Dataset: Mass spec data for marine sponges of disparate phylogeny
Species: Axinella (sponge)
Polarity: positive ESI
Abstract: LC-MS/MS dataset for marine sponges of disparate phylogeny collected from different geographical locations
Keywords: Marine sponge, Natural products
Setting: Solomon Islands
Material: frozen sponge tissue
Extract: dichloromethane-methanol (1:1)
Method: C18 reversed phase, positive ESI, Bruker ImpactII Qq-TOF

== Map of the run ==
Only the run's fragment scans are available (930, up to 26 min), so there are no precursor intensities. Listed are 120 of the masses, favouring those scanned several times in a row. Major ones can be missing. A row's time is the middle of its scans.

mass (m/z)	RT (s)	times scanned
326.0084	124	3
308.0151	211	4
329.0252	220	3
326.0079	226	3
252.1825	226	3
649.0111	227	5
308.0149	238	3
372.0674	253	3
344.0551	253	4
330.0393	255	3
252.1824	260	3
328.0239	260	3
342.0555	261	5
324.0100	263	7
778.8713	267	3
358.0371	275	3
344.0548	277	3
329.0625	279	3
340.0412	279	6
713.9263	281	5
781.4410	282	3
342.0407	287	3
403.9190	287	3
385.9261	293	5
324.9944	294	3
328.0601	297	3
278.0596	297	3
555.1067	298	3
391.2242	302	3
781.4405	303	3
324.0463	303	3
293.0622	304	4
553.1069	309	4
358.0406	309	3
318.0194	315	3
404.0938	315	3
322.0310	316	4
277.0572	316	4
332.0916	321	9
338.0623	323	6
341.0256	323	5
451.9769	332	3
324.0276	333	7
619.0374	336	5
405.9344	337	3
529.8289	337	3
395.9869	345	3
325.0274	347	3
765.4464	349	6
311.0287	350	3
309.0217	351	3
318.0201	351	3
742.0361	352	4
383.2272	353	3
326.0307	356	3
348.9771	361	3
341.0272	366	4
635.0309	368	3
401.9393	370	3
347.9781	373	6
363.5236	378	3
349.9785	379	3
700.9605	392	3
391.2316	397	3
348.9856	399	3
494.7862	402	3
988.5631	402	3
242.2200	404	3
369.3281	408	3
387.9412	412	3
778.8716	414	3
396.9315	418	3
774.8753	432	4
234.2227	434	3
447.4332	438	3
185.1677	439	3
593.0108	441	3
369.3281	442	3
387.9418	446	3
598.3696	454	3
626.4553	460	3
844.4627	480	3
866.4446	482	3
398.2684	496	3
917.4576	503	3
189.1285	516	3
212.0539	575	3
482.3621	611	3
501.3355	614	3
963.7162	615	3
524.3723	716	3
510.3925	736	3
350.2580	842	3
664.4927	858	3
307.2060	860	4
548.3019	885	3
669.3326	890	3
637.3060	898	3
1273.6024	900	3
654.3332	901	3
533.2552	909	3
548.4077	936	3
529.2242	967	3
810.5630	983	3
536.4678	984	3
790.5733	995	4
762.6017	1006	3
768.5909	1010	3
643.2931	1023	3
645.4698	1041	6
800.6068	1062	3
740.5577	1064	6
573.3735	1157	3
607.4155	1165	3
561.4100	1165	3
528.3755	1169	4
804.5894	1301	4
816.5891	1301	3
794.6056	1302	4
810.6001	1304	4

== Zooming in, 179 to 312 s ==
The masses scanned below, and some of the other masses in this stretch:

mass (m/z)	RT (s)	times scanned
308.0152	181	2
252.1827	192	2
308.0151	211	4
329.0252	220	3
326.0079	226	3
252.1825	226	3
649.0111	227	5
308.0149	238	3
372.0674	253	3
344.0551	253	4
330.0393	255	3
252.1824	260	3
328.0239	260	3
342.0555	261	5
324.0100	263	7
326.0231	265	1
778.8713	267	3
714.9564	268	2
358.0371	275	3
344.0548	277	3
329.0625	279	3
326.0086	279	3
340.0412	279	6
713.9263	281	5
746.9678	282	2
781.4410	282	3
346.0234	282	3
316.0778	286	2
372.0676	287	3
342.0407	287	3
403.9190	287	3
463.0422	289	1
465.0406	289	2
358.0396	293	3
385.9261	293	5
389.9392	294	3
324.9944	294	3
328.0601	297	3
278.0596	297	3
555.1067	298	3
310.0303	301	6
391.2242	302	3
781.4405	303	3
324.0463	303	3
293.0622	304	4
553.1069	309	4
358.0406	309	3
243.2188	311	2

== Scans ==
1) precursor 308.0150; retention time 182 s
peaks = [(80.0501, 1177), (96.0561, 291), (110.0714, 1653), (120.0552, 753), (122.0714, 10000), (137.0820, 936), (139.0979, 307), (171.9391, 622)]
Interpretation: C11H11BrN5O+; most likely C11H10BrN5O as [M+H]+. No structure assigned. Confidence 0.72.
Peak formulas, by exact mass: 80.0501 C5H6N+ | 110.0714 C5H8N3+ | 120.0552 C6H6N3+ | 122.0714 C6H8N3+ | 137.0820 C6H9N4+ | 171.9391 C5H3BrNO+

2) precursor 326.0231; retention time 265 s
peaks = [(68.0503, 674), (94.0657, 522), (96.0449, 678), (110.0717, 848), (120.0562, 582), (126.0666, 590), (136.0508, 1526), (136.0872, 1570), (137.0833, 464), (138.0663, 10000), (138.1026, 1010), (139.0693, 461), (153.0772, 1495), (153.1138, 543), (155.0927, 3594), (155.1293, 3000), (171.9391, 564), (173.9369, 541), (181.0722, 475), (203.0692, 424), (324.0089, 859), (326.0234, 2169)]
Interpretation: Small ions: 94.0657 C6H8N+, 68.0503 C4H6N+.

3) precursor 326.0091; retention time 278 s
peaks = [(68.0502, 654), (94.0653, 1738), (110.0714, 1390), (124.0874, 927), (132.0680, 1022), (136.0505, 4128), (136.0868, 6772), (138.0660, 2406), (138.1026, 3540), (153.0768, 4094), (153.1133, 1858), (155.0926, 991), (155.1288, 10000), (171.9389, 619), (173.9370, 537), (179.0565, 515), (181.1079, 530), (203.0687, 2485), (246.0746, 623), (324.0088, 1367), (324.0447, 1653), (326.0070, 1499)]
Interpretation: Small ions: 94.0653 C6H8N+, 68.0502 C4H6N+.

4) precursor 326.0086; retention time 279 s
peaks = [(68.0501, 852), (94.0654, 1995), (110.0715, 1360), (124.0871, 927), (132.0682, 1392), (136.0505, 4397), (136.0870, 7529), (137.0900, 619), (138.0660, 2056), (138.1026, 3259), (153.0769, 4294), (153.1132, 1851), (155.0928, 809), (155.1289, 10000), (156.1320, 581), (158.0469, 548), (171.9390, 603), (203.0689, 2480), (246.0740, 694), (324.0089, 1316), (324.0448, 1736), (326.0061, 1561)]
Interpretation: Small ions: 94.0654 C6H8N+, 68.0501 C4H6N+.

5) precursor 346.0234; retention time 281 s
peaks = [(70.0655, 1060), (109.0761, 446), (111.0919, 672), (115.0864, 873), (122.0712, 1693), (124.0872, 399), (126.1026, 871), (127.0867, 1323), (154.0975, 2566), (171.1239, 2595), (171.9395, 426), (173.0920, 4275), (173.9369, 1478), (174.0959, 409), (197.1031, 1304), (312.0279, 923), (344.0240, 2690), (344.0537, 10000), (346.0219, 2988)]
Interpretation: Small ions: 115.0864 C5H11N2O+, 111.0919 C6H11N2+, 70.0655 C4H8N+.

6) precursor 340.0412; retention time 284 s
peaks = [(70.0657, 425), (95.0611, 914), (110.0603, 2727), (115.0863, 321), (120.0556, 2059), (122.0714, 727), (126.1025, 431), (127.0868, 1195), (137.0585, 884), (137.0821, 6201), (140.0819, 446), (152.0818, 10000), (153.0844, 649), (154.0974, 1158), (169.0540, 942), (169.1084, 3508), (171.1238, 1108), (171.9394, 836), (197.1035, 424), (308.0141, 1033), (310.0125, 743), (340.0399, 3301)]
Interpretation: C12H15BrN5O2+; most likely C12H14BrN5O2 as [M+H]+. No structure assigned. Confidence 0.97.
Peak formulas, by exact mass: 70.0657 C4H8N+ | 95.0611 C5H7N2+ | 110.0603 C6H8NO+ | 120.0556 C6H6N3+ | 122.0714 C6H8N3+ | 126.1025 C6H12N3+ | 127.0868 C6H11N2O+ | 137.0821 C6H9N4+ | 140.0819 C6H10N3O+ | 152.0818 C7H10N3O+ | 154.0974 C7H12N3O+ | 169.1084 C7H13N4O+ | 171.9394 C5H3BrNO+ | 197.1035 C8H13N4O2+ | 308.0141 C11H11BrN5O+ loss of CH4O | 340.0399 precursor

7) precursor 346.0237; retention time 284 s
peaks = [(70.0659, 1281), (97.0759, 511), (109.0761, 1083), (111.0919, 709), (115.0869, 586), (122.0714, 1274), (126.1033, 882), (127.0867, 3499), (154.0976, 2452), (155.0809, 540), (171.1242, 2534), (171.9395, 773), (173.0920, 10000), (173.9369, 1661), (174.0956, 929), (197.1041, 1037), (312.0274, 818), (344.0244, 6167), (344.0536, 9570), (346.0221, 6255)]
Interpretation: Small ions: 115.0869 C5H11N2O+, 111.0919 C6H11N2+, 109.0761 C6H9N2+, 97.0759 C5H9N2+, 70.0659 C4H8N+.

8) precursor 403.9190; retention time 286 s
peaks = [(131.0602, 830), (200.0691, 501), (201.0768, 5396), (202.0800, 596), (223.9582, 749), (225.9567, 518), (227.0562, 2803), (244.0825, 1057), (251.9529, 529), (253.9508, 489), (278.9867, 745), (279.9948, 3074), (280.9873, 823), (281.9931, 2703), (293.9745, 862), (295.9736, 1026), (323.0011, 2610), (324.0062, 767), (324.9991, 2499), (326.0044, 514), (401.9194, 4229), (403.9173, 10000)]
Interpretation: Likely inorganic or metal-containing ion. This scan alone may not settle the call. Confidence 0.51.

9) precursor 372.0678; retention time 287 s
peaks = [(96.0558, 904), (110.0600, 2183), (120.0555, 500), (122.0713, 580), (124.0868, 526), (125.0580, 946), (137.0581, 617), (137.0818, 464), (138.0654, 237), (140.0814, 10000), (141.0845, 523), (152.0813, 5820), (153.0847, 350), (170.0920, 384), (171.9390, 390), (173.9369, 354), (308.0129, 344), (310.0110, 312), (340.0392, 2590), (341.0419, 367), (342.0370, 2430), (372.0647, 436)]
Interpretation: C13H19BrN5O3+; most likely C13H18BrN5O3 as [M+H]+. No structure assigned. Confidence 0.91.
Peak formulas, by exact mass: 96.0558 C4H6N3+ | 110.0600 C6H8NO+ | 120.0555 C6H6N3+ | 122.0713 C6H8N3+ | 124.0868 C6H10N3+ | 137.0818 C6H9N4+ | 140.0814 C6H10N3O+ | 152.0813 C7H10N3O+ | 340.0392 C12H15BrN5O2+ loss of CH4O | 372.0647 precursor

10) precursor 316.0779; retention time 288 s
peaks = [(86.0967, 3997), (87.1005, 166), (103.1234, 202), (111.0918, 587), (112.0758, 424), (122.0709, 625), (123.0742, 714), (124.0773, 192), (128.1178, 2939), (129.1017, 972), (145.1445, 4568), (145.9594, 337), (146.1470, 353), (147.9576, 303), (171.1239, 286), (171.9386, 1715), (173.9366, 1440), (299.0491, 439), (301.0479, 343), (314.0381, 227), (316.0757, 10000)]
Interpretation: Tentatively Laughine, N=C(N)NCCCCCNC(=O)c1cc(Br)c[nH]1 (C11H18BrN5O, [M+H]+). Confidence 0.54. Class: Carboxylic acids and derivatives.
Peak formulas, by exact mass: 86.0967 C5H12N+ | 103.1234 C5H15N2+ | 111.0918 C6H11N2+ | 112.0758 C6H10NO+ | 122.0709 C6H8N3+ | 128.1178 C6H14N3+ | 129.1017 C6H13N2O+ | 145.1445 C6H17N4+ | 145.9594 C4H5BrN+ | 171.1239 C7H15N4O+ | 171.9386 C5H3BrNO+ | 299.0491 C11H16BrN4O+ loss of NH3 | 316.0757 precursor
Candidates for C11H18BrN5O [M+H]+, with the chance of each: Laughine, N=C(N)NCCCCCNC(=O)c1cc(Br)c[nH]1: 0.54 | other: 0.46

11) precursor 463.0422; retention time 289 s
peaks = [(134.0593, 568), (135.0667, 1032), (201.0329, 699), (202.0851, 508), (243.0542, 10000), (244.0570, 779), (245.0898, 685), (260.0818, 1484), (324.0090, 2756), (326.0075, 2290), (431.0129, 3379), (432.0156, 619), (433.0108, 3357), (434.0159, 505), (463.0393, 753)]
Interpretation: Formula candidates: C14H17N4O10P2+, score 0.10.

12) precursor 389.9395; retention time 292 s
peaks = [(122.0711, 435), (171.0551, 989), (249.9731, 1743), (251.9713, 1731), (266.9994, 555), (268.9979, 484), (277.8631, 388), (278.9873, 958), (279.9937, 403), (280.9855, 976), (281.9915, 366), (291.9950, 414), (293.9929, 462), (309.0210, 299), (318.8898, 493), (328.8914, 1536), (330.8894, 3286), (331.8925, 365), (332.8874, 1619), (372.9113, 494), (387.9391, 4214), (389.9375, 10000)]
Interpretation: Likely inorganic or metal-containing ion. Confidence 0.80.

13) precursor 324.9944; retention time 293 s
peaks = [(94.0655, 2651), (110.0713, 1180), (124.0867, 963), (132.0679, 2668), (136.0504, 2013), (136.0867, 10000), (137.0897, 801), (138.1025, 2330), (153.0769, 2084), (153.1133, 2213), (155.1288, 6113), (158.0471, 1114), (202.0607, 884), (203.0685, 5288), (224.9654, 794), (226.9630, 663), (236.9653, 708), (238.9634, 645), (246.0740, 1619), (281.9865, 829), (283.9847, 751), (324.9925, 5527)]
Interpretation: Ion formula C11H10BrN4O3+; adduct and structure open. This scan alone may not settle the call.

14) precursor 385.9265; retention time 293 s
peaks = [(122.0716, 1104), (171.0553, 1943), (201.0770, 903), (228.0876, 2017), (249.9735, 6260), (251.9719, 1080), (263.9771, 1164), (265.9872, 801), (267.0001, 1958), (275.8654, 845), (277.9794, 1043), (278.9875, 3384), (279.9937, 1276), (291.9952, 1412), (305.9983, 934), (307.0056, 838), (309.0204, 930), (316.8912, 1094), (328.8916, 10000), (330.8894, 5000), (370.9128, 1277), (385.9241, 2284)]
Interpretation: C11H10Br2N5O+; most likely C11H9Br2N5O as [M+H]+. No structure assigned. Confidence 0.80.
Peak formulas, by exact mass: 122.0716 C6H8N3+ | 171.0553 C10H7N2O+ | 201.0770 C10H9N4O+ | 249.9735 C8H5BrN5+ | 263.9771 C10H7BrN3O+ | 275.8654 C7H4Br2NO+ | 278.9875 C10H8BrN4O+ | 305.9983 C11H9BrN5O+ loss of HBr | 328.8916 C10H7Br2N2O+ loss of CH3N3 | 385.9241 precursor

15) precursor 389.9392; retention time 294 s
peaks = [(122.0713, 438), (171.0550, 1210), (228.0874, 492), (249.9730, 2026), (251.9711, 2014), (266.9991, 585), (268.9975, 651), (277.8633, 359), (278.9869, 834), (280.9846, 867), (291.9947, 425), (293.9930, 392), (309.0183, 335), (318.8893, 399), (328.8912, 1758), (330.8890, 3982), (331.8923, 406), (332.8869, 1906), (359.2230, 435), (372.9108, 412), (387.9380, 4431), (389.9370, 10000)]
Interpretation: Likely inorganic or metal-containing ion. Confidence 0.80.

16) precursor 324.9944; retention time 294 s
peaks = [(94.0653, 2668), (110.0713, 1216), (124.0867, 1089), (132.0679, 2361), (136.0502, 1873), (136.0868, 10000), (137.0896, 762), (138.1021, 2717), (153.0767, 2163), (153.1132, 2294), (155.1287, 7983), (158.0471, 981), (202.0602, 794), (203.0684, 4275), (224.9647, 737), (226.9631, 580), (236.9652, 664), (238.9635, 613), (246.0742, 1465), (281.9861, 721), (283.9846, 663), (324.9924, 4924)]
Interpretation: Ion formula C11H10BrN4O3+; adduct and structure open. This scan alone may not settle the call.

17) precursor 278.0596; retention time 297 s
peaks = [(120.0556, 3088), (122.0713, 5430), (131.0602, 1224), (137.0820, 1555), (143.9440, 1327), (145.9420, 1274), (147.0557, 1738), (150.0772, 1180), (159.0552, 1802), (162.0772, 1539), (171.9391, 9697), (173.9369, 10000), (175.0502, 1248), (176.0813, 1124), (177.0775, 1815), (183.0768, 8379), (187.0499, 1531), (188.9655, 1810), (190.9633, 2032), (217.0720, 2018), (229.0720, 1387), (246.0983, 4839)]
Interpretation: Small ions: 131.0602 C8H7N2+.

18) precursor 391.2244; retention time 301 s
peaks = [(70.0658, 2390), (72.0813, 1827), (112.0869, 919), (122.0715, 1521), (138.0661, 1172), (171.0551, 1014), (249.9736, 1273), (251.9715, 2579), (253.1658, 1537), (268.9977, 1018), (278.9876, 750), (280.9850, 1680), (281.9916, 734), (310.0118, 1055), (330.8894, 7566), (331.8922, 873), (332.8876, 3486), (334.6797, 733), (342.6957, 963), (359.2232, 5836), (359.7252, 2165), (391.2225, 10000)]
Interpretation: Small ions: 72.0813 C4H10N+, 70.0658 C4H8N+. Commonly read as 70.0658 (proline immonium), though other structures fit.

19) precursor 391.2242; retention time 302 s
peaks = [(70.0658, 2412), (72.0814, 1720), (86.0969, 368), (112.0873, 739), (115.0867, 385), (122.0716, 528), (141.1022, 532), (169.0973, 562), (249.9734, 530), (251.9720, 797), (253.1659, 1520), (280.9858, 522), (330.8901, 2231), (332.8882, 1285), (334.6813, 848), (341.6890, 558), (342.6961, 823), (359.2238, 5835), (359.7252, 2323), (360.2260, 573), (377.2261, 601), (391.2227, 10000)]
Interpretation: Small ions: 115.0867 C5H11N2O+, 86.0969 C5H12N+, 72.0814 C4H10N+, 70.0658 C4H8N+. Commonly read as 70.0658 (proline immonium), though other structures fit.

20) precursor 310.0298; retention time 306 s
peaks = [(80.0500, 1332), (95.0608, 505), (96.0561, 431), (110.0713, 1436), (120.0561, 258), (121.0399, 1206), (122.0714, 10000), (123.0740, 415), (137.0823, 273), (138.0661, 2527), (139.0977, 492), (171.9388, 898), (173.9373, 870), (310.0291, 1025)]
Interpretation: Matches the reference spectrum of N-[3-(2-amino-1H-imidazol-5-yl)prop-2-enyl]-4-bromo-1H-pyrrole-2-carboxamide. Formula C11H12BrN5O, ion [M+H]+, structure Nc1nc(C=CCNC(=O)c2cc(Br)c[nH]2)c[nH]1. A positional isomer or stereoisomer could give the same spectrum.
Peak formulas, by exact mass: 80.0500 C5H6N+ | 96.0561 C4H6N3+ | 110.0713 C5H8N3+ | 120.0561 C6H6N3+ | 122.0714 C6H8N3+ | 137.0823 C6H9N4+ | 139.0977 C6H11N4+ | 171.9388 C5H3BrNO+ | 310.0291 precursor

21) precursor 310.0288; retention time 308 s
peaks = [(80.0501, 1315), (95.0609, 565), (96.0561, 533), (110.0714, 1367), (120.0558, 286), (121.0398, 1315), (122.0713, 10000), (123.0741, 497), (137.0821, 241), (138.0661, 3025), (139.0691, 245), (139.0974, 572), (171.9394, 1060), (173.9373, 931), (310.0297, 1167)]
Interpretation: Ion formula probably C11H13BrN5O+. This scan alone may not settle the call. Confidence 0.74.
Peak formulas, by exact mass: 80.0501 C5H6N+ | 95.0609 C5H7N2+ | 96.0561 C4H6N3+ | 110.0714 C5H8N3+ | 121.0398 C6H5N2O+ | 122.0713 C6H8N3+ | 138.0661 C6H8N3O+ | 139.0974 C6H11N4+ | 171.9394 C5H3BrNO+ | 310.0297 precursor

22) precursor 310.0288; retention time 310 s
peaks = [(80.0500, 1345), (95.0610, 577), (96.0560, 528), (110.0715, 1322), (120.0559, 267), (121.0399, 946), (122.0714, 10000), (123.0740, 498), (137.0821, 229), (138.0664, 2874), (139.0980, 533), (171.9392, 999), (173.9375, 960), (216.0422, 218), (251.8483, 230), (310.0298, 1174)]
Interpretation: Ion formula probably C11H13BrN5O+. This scan alone may not settle the call. Confidence 0.73.
Peak formulas, by exact mass: 80.0500 C5H6N+ | 95.0610 C5H7N2+ | 96.0560 C4H6N3+ | 110.0715 C5H8N3+ | 121.0399 C6H5N2O+ | 122.0714 C6H8N3+ | 138.0664 C6H8N3O+ | 139.0980 C6H11N4+ | 171.9392 C5H3BrNO+ | 310.0298 precursor

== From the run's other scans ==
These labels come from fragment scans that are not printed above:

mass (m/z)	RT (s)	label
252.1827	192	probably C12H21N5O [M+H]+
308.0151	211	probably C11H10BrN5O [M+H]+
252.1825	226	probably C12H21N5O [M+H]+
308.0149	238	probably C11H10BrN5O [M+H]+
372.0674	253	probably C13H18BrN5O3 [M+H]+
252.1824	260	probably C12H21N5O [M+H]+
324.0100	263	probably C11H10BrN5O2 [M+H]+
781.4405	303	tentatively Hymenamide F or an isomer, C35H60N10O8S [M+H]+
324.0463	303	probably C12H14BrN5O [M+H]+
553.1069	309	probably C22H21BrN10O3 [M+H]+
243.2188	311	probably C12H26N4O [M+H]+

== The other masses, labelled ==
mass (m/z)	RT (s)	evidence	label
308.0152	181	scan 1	probably C11H10BrN5O [M+H]+
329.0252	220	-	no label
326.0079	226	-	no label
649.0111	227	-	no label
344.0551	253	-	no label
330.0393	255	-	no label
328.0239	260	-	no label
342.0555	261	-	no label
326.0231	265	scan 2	no label
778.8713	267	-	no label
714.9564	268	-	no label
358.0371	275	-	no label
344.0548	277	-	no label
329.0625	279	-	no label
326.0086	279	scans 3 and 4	no label
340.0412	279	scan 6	probably C12H14BrN5O2 [M+H]+
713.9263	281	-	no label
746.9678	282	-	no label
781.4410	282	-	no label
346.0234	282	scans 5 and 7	no label
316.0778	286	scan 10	tentatively Laughine, C11H18BrN5O [M+H]+
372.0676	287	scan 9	probably C13H18BrN5O3 [M+H]+
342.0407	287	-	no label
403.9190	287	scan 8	probably an inorganic or metal-containing ion
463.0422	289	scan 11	no label
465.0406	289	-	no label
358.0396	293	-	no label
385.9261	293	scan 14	probably C11H9Br2N5O [M+H]+
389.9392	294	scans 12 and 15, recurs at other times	probably an inorganic or metal-containing ion (perhaps background, or a peak's tail)
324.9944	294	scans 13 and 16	probably C11H10BrN4O3+
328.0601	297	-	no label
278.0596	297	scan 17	no label
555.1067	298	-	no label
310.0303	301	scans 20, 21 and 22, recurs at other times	putatively N-[3-(2-amino-1H-imidazol-5-yl)prop-2-enyl]-4-bromo-1H-pyrrole-2-carboxamide, C11H12BrN5O [M+H]+ (perhaps background, or a peak's tail)
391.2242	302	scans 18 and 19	no label
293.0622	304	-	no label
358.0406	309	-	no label